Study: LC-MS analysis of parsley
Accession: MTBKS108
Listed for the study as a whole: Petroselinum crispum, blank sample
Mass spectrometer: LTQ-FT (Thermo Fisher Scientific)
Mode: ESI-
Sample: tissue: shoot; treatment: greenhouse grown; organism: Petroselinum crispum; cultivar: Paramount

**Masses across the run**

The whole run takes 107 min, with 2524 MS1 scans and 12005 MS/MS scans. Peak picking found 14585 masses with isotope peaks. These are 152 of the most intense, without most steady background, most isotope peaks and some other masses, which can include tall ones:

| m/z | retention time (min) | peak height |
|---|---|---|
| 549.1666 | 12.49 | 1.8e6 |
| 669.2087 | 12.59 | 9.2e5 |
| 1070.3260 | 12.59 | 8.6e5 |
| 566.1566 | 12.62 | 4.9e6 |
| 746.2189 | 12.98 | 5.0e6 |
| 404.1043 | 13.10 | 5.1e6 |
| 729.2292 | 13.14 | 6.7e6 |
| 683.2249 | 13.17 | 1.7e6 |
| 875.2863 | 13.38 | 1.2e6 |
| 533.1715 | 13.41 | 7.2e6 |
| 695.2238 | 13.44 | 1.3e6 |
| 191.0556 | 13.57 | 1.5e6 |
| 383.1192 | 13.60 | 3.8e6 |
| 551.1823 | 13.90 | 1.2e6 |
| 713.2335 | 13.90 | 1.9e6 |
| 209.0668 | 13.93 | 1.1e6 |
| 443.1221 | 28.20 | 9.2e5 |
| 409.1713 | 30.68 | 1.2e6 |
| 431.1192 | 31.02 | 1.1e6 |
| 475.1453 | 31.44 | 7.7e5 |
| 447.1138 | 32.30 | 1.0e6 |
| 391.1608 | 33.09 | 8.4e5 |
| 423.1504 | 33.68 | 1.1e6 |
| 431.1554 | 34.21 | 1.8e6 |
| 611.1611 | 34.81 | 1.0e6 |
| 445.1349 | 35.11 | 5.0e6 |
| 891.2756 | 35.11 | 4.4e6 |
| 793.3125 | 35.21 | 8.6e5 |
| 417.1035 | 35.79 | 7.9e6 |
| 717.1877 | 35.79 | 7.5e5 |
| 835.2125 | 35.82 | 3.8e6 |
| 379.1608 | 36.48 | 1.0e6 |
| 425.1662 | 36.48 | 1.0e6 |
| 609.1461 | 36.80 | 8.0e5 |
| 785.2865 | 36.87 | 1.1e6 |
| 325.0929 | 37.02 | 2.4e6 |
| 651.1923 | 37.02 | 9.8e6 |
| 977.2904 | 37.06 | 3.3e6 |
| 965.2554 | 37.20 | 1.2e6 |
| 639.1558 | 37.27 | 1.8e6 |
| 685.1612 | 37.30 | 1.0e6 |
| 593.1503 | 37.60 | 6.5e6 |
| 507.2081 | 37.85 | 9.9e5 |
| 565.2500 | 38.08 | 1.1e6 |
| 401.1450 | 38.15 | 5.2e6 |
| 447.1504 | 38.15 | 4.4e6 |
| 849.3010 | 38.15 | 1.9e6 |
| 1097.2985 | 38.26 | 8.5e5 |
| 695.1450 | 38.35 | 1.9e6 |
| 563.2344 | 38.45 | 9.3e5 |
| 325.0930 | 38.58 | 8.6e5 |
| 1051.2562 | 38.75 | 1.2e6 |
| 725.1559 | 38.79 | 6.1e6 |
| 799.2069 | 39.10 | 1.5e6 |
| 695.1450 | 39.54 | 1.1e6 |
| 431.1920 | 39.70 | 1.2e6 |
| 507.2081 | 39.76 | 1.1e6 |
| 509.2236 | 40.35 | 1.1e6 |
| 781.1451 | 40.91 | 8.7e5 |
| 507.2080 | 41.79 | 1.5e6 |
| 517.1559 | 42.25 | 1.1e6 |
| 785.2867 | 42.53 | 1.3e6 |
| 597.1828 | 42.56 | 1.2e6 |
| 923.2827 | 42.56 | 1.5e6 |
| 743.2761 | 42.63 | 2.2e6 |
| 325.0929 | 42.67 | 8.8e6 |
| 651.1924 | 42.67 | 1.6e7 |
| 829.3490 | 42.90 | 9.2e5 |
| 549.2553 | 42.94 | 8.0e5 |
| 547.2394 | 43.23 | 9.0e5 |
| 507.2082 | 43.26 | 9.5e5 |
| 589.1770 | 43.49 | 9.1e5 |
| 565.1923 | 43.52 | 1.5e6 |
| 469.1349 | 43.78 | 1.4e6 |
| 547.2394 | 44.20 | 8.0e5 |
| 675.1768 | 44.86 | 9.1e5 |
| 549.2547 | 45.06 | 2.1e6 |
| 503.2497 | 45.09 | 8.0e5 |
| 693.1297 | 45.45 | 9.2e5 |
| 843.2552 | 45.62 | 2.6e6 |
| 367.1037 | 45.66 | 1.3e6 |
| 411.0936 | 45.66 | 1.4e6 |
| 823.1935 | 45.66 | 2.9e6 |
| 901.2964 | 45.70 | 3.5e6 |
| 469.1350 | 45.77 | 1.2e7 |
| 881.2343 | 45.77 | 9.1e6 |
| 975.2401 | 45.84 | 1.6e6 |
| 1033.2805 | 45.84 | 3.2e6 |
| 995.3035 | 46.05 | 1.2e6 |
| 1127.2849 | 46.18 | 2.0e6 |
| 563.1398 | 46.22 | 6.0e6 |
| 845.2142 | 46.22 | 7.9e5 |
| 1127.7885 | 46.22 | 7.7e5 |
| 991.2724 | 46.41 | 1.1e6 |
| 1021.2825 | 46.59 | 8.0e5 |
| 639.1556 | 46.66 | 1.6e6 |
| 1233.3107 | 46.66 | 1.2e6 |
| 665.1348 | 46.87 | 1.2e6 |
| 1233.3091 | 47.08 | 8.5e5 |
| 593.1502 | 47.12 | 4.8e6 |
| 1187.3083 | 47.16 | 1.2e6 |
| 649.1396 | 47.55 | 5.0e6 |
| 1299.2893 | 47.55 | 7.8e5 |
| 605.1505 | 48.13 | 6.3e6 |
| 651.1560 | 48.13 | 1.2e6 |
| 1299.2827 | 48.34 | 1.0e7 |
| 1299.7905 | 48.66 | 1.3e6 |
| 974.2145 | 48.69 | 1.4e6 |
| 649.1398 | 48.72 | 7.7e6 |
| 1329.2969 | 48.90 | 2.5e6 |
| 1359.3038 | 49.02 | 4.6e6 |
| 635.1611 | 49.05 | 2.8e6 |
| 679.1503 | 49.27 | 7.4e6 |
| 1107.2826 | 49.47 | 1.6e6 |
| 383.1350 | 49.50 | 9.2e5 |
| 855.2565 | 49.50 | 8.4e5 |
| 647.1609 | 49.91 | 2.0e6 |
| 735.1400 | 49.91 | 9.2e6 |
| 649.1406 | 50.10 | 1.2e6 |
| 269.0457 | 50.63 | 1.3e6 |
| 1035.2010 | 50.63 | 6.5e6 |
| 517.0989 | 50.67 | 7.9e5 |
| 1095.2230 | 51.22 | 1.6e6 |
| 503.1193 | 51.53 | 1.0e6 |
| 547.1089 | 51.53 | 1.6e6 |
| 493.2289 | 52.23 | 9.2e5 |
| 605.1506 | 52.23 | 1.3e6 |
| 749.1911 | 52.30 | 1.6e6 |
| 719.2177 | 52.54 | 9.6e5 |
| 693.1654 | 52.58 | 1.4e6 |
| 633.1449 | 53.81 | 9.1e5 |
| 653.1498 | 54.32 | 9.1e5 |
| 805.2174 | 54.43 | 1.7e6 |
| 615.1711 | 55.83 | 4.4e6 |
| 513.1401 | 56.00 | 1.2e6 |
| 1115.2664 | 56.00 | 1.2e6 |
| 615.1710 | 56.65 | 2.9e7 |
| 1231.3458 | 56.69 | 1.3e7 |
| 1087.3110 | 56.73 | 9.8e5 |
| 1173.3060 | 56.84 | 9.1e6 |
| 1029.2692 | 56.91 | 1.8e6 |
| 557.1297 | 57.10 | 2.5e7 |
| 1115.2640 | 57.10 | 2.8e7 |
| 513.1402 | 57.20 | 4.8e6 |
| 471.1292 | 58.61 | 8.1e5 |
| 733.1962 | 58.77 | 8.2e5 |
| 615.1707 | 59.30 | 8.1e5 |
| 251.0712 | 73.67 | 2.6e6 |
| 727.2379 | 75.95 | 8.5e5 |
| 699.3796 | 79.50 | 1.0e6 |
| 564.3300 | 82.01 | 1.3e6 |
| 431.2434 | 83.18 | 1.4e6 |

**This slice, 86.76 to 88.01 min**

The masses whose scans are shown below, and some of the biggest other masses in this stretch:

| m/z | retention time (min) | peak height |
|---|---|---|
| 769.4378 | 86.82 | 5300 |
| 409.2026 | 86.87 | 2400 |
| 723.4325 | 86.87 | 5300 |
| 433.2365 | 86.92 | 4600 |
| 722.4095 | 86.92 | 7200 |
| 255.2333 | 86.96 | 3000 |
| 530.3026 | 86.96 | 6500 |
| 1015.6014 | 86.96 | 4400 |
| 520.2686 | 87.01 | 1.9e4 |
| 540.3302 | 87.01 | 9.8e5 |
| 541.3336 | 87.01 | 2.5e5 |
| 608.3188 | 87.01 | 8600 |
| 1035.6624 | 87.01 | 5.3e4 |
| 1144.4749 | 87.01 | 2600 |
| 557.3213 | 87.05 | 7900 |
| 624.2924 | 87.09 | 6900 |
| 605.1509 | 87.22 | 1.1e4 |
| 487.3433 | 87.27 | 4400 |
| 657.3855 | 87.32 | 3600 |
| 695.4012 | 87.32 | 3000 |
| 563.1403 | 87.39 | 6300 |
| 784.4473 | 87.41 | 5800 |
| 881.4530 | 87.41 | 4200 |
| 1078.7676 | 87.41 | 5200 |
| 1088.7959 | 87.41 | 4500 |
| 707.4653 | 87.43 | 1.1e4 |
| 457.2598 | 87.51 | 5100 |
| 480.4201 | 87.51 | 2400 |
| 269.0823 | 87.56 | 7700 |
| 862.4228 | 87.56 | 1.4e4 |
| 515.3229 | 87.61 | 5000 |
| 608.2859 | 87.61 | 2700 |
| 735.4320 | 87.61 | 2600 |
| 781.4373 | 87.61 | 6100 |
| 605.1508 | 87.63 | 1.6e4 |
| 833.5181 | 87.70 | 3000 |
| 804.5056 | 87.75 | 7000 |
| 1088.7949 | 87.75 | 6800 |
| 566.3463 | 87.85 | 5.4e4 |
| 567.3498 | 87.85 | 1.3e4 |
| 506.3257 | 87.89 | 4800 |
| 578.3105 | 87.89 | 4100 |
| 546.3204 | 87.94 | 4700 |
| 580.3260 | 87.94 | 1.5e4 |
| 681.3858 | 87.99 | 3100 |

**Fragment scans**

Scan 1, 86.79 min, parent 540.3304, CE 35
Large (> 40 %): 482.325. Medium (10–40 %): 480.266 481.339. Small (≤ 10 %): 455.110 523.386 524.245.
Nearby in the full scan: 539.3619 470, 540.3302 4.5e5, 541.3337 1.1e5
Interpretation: The ion is C25H51NO9P-. (p = 0.97)

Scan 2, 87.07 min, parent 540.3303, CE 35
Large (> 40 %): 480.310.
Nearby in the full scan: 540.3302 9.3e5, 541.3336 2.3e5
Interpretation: Precursor loses C2H4O2 to 480.310. Tentative composition C25H51NO9P-. This scan alone may not settle the call. (p = 0.81)

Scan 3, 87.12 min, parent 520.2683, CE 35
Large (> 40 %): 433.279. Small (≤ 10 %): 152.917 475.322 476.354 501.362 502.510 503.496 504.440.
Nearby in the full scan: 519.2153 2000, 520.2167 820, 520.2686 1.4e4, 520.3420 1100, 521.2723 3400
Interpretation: Tentative composition C24H43NO9P-. This scan alone may not settle the call.

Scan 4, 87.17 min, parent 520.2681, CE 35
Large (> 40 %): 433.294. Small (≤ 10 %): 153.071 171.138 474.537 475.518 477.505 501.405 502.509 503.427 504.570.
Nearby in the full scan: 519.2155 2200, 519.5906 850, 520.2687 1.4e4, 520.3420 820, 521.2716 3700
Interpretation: Tentative composition C24H43NO9P-. This scan alone may not settle the call. Much of the strong signal is not assigned to this ion.

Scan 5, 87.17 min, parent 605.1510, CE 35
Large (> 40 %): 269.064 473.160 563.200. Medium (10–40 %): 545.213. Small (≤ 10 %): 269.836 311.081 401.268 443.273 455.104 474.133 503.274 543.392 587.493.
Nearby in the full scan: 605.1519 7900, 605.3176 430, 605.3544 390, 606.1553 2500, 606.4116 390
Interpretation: Tentative composition C28H29O15-. This scan alone may not settle the call. Much of the strong signal is not assigned to this ion.

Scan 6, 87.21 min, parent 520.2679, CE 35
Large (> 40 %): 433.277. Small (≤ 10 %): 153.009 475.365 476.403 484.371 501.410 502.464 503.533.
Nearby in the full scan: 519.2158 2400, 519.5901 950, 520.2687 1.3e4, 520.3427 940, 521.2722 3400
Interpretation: Tentative composition C24H43NO9P-. This scan alone may not settle the call.

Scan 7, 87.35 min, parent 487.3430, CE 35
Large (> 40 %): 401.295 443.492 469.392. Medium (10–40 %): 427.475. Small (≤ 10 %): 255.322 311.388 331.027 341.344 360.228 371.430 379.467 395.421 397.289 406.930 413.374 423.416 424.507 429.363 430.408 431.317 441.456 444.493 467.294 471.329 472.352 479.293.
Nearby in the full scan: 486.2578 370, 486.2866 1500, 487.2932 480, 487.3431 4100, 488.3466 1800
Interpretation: Tentative composition C30H47O5-. Much of the strong signal is not assigned to this ion.

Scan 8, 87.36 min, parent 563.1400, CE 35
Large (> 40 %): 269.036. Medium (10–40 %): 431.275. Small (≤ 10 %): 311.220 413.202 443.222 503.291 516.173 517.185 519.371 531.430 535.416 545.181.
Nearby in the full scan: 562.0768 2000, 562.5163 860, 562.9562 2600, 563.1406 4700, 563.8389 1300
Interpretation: Tentative composition C26H27O14-. This scan alone may not settle the call. Much of the strong signal is not assigned to this ion. The spectrum may be mixed.

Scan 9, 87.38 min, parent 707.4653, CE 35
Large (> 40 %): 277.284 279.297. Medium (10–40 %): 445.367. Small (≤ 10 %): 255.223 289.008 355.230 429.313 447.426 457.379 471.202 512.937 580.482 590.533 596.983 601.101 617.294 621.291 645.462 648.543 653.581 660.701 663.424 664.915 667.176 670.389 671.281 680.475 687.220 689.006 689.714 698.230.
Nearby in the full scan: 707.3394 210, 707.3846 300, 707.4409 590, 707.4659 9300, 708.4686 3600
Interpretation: Tentative composition C38H69NaO8P-. This ion alone may not settle the call. Much of the strong signal is not assigned to this ion.

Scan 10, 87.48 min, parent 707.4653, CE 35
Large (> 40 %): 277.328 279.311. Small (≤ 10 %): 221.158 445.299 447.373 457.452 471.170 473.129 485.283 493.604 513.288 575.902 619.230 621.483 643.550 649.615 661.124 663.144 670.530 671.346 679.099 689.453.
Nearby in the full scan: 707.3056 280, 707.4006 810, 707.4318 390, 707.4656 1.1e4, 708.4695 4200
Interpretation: Tentative composition C40H68O8P-. This scan alone may not settle the call. Much of the strong signal is not assigned to this ion.

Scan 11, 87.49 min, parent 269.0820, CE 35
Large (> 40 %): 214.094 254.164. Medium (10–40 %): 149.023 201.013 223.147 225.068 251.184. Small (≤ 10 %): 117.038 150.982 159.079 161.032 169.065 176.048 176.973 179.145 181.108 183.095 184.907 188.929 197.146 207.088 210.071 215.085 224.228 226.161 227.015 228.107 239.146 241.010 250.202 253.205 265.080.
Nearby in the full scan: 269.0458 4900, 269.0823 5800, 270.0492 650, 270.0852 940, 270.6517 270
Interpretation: Tentative composition C16H13O4-. This scan alone may not settle the call. Much of the strong signal is not assigned to this ion. The spectrum may be mixed.

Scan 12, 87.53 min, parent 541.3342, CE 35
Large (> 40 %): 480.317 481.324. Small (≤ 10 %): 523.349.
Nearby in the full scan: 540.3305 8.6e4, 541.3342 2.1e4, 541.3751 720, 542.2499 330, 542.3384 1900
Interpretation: Tentative composition C25H51NO9P-. The selected precursor is its M+1 isotope peak.

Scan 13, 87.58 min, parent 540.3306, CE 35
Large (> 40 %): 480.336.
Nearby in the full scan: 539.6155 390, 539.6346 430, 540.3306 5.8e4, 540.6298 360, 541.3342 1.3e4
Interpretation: Tentative composition C25H51NO9P-. This scan alone may not settle the call. Much of the strong signal is not assigned to this ion.

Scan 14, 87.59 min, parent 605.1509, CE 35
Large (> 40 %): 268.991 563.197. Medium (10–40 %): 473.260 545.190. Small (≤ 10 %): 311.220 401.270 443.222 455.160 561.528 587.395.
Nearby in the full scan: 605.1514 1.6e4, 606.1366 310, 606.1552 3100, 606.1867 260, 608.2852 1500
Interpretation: Tentative composition C28H29O15-. This scan alone may not settle the call. Much of the strong signal is not assigned to this ion.

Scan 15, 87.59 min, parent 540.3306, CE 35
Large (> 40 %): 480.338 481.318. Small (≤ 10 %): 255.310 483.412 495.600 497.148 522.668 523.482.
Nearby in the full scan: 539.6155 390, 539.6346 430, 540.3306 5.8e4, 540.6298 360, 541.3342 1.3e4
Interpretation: Tentative composition C25H51NO9P-. This scan alone may not settle the call. (p = 0.81)

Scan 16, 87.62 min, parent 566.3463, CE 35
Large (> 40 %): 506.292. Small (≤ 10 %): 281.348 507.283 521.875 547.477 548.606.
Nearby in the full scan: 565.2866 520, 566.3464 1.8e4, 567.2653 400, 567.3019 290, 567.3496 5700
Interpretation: Tentative composition C27H53NO9P-. This scan alone may not settle the call.

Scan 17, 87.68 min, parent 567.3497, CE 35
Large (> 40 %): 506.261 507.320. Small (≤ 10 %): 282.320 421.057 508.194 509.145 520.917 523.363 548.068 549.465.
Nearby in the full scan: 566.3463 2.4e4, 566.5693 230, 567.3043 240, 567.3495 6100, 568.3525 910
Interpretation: Tentative composition C27H53NO9P-. The selected precursor is its M+1 isotope peak.

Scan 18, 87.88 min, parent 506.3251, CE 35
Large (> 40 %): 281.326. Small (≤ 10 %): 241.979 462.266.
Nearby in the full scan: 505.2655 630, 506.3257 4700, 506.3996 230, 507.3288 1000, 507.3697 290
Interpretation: Tentative composition C25H49NO7P-. This ion alone may not settle the call.

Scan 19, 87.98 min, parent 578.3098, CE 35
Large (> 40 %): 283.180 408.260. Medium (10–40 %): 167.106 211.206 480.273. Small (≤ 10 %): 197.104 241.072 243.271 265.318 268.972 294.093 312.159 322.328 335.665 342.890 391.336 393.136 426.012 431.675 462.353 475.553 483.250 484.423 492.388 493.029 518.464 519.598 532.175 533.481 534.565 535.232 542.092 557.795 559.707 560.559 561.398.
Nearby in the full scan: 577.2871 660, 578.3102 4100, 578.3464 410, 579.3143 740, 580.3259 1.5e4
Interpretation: Formula candidates: C27H49NO10P- 0.83. If right, neutral C27H50NO10P, [M-H]-.

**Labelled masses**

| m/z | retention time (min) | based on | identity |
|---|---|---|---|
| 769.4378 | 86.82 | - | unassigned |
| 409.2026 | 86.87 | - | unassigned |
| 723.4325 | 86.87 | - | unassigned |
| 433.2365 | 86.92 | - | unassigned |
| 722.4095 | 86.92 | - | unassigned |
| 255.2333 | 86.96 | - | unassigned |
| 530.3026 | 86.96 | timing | probably [M+Cl]- of the molecule that gives 540.3302 (C24H50NO7P) |
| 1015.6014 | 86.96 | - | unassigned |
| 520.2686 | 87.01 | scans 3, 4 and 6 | tentatively C24H43NO9P- |
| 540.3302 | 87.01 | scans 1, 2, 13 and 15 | C25H51NO9P-, which with 530.3026, 557.3213 and 608.3188 fits [M+HCOO]- of C24H50NO7P |
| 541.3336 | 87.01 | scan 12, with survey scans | probably an isotope peak of 540.3302 |
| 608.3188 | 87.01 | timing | probably [M+HCOO+HCOONa]- of the molecule that gives 540.3302 (C24H50NO7P) |
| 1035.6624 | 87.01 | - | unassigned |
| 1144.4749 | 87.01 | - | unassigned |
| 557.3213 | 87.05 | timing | probably [M+NO3]- of the molecule that gives 540.3302 (C24H50NO7P) |
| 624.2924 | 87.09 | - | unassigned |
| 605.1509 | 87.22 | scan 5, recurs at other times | tentatively C28H29O15- (the spectrum may be mixed) (perhaps background, or a peak's tail) |
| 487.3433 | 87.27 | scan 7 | tentatively C30H47O5- (the spectrum may be mixed) |
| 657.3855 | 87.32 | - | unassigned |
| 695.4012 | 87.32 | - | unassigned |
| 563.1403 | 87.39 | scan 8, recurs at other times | tentatively C26H27O14- (the spectrum may be mixed) (perhaps background, or a peak's tail) |
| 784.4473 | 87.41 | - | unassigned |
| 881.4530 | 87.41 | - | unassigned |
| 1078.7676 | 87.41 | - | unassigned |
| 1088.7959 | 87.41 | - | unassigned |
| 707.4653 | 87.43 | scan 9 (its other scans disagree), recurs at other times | tentatively C38H69NaO8P- (the spectrum may be mixed) (perhaps background, or a peak's tail) |
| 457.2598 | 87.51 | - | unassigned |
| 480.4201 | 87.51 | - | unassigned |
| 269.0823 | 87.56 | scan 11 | tentatively C16H13O4- (the spectrum may be mixed) |
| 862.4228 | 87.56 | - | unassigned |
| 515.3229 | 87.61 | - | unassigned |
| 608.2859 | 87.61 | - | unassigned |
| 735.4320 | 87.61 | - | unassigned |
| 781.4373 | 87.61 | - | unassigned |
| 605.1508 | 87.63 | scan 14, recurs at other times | tentatively C28H29O15- (the spectrum may be mixed) (perhaps background, or a peak's tail) |
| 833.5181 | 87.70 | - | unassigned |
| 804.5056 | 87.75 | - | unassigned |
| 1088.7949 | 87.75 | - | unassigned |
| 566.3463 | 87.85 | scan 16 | tentatively C27H53NO9P- |
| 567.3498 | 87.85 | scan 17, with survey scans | probably an isotope peak of 566.3463 |
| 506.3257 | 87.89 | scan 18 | tentatively C25H49NO7P- |
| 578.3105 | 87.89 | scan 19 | unassigned |
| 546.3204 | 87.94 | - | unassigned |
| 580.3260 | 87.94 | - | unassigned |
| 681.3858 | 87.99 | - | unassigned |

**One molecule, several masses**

- At 87.01 min, 4 masses probably come from one molecule, C24H50NO7P: 540.3302 [M+HCOO]-, 530.3026 [M+Cl]-, 557.3213 [M+NO3]- and 608.3188 [M+HCOO+HCOONa]-.